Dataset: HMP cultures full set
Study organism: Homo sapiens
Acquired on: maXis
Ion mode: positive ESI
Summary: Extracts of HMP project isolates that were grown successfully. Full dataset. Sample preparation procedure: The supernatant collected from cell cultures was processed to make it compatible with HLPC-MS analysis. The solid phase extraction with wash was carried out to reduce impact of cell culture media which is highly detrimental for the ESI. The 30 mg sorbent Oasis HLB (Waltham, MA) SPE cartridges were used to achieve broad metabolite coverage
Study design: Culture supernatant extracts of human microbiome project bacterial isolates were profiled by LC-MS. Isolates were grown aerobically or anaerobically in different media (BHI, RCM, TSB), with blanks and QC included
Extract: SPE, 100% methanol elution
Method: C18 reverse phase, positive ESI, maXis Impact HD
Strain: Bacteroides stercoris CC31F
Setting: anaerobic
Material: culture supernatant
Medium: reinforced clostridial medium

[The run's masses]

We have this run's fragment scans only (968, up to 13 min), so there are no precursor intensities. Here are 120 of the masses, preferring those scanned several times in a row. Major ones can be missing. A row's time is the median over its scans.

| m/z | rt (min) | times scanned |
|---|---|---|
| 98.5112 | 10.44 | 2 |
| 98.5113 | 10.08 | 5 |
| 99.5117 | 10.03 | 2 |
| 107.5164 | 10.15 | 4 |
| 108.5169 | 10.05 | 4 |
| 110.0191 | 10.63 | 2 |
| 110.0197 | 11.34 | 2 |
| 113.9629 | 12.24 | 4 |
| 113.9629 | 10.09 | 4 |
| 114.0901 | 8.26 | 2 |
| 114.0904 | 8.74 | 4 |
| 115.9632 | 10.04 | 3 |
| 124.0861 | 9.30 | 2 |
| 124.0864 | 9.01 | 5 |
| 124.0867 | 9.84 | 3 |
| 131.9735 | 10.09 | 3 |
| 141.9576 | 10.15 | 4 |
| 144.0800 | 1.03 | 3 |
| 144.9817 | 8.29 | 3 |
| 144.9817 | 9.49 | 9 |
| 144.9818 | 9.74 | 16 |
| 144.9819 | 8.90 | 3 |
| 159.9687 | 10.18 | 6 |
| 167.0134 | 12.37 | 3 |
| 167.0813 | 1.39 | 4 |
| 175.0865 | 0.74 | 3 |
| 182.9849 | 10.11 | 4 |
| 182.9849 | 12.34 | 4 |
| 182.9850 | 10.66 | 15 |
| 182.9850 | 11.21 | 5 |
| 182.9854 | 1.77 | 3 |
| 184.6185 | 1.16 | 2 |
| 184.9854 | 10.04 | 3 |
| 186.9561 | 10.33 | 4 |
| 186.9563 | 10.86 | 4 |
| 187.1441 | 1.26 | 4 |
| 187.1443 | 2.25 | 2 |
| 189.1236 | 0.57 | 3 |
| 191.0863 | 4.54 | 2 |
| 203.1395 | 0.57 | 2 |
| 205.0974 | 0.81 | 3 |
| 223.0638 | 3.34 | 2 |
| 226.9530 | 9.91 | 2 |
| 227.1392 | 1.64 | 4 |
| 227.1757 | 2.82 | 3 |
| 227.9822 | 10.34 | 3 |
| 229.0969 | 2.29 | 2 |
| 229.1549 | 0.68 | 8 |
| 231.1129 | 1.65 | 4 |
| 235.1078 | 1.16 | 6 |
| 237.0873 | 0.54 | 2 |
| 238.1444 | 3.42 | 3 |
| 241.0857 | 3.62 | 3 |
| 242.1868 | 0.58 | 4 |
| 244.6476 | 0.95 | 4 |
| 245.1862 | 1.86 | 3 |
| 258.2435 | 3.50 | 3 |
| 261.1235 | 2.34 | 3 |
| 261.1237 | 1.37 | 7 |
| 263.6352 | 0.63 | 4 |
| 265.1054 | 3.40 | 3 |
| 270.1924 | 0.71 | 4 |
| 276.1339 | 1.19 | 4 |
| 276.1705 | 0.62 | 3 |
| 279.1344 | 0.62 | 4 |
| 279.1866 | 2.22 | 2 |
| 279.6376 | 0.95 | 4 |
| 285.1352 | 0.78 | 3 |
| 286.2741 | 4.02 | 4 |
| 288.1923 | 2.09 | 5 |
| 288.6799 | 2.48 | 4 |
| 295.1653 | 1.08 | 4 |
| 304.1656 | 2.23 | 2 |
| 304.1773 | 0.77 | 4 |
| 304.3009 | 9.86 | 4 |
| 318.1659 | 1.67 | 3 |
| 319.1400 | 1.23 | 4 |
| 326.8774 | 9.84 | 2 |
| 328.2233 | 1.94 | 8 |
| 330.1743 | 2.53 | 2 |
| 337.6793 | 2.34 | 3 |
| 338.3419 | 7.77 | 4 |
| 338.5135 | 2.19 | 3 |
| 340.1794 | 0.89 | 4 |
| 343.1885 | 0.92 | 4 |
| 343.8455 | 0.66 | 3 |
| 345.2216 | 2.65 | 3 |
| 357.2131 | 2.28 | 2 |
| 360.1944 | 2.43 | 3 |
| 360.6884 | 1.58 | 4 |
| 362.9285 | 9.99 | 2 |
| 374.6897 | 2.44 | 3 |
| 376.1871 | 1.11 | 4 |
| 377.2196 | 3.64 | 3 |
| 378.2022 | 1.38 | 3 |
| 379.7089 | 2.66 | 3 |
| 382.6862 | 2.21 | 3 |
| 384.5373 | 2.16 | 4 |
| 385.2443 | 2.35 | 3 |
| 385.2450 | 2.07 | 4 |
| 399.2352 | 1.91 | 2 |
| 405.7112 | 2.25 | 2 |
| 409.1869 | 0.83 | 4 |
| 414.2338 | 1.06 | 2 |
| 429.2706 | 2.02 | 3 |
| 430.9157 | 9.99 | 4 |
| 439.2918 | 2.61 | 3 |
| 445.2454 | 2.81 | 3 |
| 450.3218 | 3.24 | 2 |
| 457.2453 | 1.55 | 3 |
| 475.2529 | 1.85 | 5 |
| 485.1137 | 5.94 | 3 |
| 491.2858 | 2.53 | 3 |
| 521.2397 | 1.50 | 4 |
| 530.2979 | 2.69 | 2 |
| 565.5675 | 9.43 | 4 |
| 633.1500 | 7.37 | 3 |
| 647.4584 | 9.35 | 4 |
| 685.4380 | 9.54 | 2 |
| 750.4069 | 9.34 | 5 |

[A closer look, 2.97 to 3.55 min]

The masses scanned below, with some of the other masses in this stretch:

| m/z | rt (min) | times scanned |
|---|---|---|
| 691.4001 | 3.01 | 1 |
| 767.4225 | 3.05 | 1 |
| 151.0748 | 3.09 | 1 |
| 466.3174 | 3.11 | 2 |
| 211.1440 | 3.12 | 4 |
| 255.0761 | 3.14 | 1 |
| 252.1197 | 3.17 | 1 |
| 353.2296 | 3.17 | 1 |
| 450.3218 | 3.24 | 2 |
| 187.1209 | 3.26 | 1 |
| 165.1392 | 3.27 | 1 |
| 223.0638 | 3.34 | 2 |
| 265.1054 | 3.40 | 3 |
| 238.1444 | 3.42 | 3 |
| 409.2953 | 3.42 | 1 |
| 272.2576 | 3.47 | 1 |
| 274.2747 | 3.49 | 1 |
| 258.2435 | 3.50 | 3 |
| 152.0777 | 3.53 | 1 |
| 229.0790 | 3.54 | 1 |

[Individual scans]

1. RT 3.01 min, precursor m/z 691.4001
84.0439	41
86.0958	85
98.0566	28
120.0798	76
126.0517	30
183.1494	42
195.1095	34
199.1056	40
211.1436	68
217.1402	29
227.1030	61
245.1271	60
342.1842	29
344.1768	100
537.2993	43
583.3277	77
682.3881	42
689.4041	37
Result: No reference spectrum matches. Formula: undetermined. Fragments with one fitting formula: 86.0958 C5H12N+, 84.0439 C4H6NO+.

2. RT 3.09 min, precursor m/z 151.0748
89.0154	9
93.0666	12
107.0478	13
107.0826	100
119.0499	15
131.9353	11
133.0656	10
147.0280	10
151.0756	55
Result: [M+H]+ of C9H10O2; best candidate, uncertain: Hydrocinnamic acid, O=C(O)CCc1ccccc1.

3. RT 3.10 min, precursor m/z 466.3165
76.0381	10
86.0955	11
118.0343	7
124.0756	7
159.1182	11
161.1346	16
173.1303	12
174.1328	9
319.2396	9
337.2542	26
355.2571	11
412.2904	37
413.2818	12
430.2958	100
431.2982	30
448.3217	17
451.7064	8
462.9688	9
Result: Likely formula C26H43NO6 ([M+H]+, ion C26H44NO6+). Estimated probability 0.73. Likely class: Steroids and steroid derivatives.
Annotated peaks: 430.2958 C26H40NO4+ (loss of 2 H2O) | 337.2542 C24H33O+ | 319.2396 C24H31+ | 124.0756 C7H10NO+ | 86.0955 C5H12N+ | 76.0381 C2H6NO2+

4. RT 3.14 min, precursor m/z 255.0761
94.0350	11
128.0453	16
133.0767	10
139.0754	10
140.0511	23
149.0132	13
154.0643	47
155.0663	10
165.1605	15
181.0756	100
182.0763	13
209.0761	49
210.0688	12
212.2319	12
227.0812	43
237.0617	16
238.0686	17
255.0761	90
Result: Likely formula C14H10N2O3 ([M+H]+, ion C14H11N2O3+).

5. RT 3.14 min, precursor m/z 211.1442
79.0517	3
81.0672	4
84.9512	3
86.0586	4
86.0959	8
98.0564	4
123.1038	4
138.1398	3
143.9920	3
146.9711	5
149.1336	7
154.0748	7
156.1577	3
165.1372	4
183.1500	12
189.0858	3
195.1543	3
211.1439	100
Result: [M+H]+ of C11H18N2O2; a weak lead is Cyclo(proline-leucine), CC(C)CC1NC(=O)C2CCCN2C1=O or something close to it.

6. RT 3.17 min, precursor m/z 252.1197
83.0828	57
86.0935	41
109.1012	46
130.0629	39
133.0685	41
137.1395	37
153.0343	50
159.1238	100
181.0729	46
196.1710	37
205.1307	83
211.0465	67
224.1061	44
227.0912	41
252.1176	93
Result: Composition C11H19NNaO4+; not identified further. This ion alone may not settle the call.

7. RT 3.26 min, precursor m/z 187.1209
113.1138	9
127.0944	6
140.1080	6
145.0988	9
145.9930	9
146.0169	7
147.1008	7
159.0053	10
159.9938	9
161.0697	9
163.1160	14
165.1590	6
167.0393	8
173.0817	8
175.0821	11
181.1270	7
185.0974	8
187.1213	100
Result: Tentative composition C10H16N2Na+. This ion alone may not settle the call.

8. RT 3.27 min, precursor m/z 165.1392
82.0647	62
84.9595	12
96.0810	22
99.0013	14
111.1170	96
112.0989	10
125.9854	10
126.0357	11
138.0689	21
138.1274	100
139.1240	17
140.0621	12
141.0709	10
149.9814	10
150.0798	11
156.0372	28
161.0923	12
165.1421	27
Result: Likely formula C10H16N2 ([M+H]+, ion C10H17N2+). This scan alone may not settle the call. Estimated probability 0.77.
Annotated peaks: 138.1274 C9H16N+ (loss of HCN) | 111.1170 C8H15+ (loss of C2H2N2) | 96.0810 C6H10N+ (loss of C4H7N) | 82.0647 C5H8N+ (loss of C5H9N)

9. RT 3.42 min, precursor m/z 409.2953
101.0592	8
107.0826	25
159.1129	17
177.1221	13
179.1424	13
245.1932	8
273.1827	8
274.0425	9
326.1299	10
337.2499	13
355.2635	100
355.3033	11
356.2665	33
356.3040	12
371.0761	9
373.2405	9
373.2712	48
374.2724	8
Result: Likely formula C24H40O5 ([M+H]+, ion C24H41O5+). Estimated probability 0.71. Likely class: Steroids and steroid derivatives.
Annotated peaks: 373.2712 C24H37O3+ (loss of 2 H2O) | 355.2635 C24H35O2+ (loss of 3 H2O) | 337.2499 C24H33O+ | 179.1424 C12H19O+ | 101.0592 C5H9O2+

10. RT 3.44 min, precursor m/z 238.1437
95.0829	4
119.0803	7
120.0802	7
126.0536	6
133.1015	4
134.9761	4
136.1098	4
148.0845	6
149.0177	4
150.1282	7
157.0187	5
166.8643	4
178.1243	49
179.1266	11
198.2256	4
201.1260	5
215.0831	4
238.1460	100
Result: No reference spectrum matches. Formula: undetermined. Fragments with one fitting formula: 150.1282 C10H16N+, 133.1015 C10H13+, 120.0802 C8H10N+.

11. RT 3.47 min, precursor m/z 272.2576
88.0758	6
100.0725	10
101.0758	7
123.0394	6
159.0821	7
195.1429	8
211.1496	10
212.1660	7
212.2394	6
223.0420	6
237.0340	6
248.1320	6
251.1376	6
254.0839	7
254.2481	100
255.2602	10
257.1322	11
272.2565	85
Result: Likely formula C16H33NO2 ([M+H]+, ion C16H34NO2+). Estimated probability 0.82.
Annotated peaks: 272.2565 precursor | 254.2481 C16H32NO+ (loss of H2O) | 88.0758 C4H10NO+ (loss of C12H24O)

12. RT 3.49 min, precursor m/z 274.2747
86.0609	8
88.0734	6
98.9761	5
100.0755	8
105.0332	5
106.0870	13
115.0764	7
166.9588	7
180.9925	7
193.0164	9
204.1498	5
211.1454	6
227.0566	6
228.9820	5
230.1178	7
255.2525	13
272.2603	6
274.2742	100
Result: Tentative composition C16H36NO2+.

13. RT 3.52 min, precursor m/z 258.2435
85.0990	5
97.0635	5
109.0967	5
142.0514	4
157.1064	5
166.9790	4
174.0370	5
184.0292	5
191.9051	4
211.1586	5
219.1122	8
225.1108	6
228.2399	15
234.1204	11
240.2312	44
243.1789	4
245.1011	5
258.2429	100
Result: Tentative composition C15H32NO2+.

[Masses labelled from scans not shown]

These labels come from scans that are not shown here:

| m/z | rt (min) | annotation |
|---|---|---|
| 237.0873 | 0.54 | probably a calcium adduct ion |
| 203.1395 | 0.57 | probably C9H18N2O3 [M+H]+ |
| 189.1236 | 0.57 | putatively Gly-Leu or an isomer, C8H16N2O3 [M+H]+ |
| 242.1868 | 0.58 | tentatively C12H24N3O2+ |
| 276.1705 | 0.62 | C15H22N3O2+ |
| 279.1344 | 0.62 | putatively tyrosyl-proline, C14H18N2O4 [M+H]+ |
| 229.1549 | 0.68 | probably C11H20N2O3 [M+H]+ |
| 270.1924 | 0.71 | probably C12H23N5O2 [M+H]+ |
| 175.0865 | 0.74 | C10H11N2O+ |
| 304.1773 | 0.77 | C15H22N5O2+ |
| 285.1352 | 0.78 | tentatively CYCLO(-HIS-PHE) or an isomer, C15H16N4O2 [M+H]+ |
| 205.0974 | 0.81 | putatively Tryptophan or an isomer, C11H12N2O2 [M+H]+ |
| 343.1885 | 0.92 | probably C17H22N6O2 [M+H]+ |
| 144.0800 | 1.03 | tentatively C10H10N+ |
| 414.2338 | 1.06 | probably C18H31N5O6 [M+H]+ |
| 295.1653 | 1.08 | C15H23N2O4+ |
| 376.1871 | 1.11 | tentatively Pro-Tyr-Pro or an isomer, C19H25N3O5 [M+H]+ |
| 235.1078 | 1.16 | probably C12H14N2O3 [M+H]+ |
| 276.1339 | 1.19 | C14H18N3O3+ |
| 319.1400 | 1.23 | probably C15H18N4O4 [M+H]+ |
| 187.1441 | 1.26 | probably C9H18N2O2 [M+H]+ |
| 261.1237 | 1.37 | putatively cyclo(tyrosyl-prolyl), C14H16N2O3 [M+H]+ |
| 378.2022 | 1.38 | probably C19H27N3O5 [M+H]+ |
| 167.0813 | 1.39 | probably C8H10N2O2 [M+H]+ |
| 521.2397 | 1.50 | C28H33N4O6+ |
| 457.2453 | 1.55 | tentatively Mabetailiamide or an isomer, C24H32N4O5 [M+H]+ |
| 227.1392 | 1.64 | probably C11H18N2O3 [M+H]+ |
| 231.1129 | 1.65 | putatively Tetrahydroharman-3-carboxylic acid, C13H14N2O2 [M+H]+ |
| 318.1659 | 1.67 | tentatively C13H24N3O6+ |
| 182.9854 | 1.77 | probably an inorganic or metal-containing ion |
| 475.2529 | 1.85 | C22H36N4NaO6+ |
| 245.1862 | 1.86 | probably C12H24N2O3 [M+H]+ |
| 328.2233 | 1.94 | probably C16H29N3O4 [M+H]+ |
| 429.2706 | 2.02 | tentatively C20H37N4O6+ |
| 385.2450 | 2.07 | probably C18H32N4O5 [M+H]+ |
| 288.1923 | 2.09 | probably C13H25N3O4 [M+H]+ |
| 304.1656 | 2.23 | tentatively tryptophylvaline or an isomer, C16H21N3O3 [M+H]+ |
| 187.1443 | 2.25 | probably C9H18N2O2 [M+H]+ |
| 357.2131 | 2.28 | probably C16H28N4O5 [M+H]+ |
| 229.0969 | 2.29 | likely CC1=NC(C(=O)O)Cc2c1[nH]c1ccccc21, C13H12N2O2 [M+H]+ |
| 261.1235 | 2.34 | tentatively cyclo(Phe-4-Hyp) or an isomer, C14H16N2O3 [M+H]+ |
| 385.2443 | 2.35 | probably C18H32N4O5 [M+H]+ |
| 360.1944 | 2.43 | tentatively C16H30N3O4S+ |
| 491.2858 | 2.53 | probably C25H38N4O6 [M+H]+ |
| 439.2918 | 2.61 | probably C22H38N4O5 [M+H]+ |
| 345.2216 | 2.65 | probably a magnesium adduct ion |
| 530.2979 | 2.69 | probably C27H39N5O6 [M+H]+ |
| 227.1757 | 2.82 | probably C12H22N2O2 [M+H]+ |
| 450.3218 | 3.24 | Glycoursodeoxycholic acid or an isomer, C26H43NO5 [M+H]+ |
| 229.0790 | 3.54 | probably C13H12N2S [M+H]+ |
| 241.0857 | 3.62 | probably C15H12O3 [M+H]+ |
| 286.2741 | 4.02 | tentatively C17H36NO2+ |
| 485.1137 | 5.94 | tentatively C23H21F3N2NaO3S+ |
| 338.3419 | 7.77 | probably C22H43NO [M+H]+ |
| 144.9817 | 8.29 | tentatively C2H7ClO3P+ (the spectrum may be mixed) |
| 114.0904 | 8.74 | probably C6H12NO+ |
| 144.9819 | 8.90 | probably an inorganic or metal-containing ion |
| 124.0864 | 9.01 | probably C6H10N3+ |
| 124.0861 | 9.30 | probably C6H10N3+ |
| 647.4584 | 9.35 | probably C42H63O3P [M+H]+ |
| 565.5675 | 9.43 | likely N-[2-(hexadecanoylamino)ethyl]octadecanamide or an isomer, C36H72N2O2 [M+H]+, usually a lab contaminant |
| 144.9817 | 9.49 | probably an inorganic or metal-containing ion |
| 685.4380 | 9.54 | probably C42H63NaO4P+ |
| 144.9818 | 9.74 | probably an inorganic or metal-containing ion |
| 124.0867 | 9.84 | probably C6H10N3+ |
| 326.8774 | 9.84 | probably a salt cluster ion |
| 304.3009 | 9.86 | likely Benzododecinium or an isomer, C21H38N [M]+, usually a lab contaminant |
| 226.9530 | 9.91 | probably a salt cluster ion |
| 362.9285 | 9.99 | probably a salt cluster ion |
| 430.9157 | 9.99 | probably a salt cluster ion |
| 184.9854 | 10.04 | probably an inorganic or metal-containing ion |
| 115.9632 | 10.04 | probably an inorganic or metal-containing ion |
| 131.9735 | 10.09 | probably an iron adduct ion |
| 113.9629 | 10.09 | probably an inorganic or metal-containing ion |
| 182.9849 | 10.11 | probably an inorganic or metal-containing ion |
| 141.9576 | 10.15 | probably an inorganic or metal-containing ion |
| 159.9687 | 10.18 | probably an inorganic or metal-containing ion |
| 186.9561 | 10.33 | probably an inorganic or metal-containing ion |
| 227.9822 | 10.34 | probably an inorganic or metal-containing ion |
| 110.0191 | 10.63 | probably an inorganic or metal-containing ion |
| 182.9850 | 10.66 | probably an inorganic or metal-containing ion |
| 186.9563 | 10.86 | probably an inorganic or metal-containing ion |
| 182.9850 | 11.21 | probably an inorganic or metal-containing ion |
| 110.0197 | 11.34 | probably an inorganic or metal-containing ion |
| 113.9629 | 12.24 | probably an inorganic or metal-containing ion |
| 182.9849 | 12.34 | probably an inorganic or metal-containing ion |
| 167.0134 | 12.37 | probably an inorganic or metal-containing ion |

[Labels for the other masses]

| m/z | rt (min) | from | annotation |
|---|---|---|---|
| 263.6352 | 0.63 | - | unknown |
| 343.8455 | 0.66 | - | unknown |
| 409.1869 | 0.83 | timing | probably [2M+H]+ of the molecule that gives 205.0974 (putatively Tryptophan or an isomer) |
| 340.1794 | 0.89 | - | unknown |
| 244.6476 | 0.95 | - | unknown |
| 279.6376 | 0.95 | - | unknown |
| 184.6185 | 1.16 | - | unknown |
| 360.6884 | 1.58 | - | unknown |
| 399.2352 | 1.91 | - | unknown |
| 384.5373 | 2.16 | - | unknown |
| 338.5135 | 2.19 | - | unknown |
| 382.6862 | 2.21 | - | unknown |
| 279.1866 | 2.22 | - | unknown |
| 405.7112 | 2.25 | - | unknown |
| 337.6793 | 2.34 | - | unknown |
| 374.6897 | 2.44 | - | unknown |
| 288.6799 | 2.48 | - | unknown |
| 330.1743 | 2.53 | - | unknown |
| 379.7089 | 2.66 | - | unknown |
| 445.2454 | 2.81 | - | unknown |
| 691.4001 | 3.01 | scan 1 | unknown |
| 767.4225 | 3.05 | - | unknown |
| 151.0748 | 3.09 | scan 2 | tentatively Hydrocinnamic acid, C9H10O2 [M+H]+ |
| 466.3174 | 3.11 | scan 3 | probably C26H43NO6 [M+H]+ |
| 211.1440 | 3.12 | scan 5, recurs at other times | tentatively Cyclo(proline-leucine) or an isomer, C11H18N2O2 [M+H]+ (perhaps background, or a peak's tail) |
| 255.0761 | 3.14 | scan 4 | probably C14H10N2O3 [M+H]+ |
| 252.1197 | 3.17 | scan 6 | probably C11H19NNaO4+ |
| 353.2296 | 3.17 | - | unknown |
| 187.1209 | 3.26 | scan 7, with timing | probably [M+Na]+ of the molecule that gives 165.1392 (C10H16N2) |
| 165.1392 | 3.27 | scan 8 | probably C10H16N2 [M+H]+ |
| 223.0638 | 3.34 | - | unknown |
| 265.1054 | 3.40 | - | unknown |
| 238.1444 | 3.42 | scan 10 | unknown |
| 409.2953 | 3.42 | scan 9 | probably C24H40O5 [M+H]+ |
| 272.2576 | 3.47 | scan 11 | probably C16H33NO2 [M+H]+ |
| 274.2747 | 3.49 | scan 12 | tentatively C16H36NO2+ |
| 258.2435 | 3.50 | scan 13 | tentatively C15H32NO2+ |
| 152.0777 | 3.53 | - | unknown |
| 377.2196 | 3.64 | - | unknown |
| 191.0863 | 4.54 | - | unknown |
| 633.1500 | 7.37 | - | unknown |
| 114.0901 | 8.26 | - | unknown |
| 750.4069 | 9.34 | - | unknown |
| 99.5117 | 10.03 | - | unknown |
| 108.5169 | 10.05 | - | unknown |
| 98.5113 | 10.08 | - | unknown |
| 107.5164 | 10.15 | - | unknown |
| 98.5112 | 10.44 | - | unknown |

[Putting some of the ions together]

- At 0.81 min, 2 masses probably come from one molecule, putatively Tryptophan or an isomer (C11H12N2O2): 205.0974 [M+H]+ and 409.1869 [2M+H]+.
- At 3.27 min, 2 masses probably come from one molecule, C10H16N2: 165.1392 [M+H]+ and 187.1209 [M+Na]+.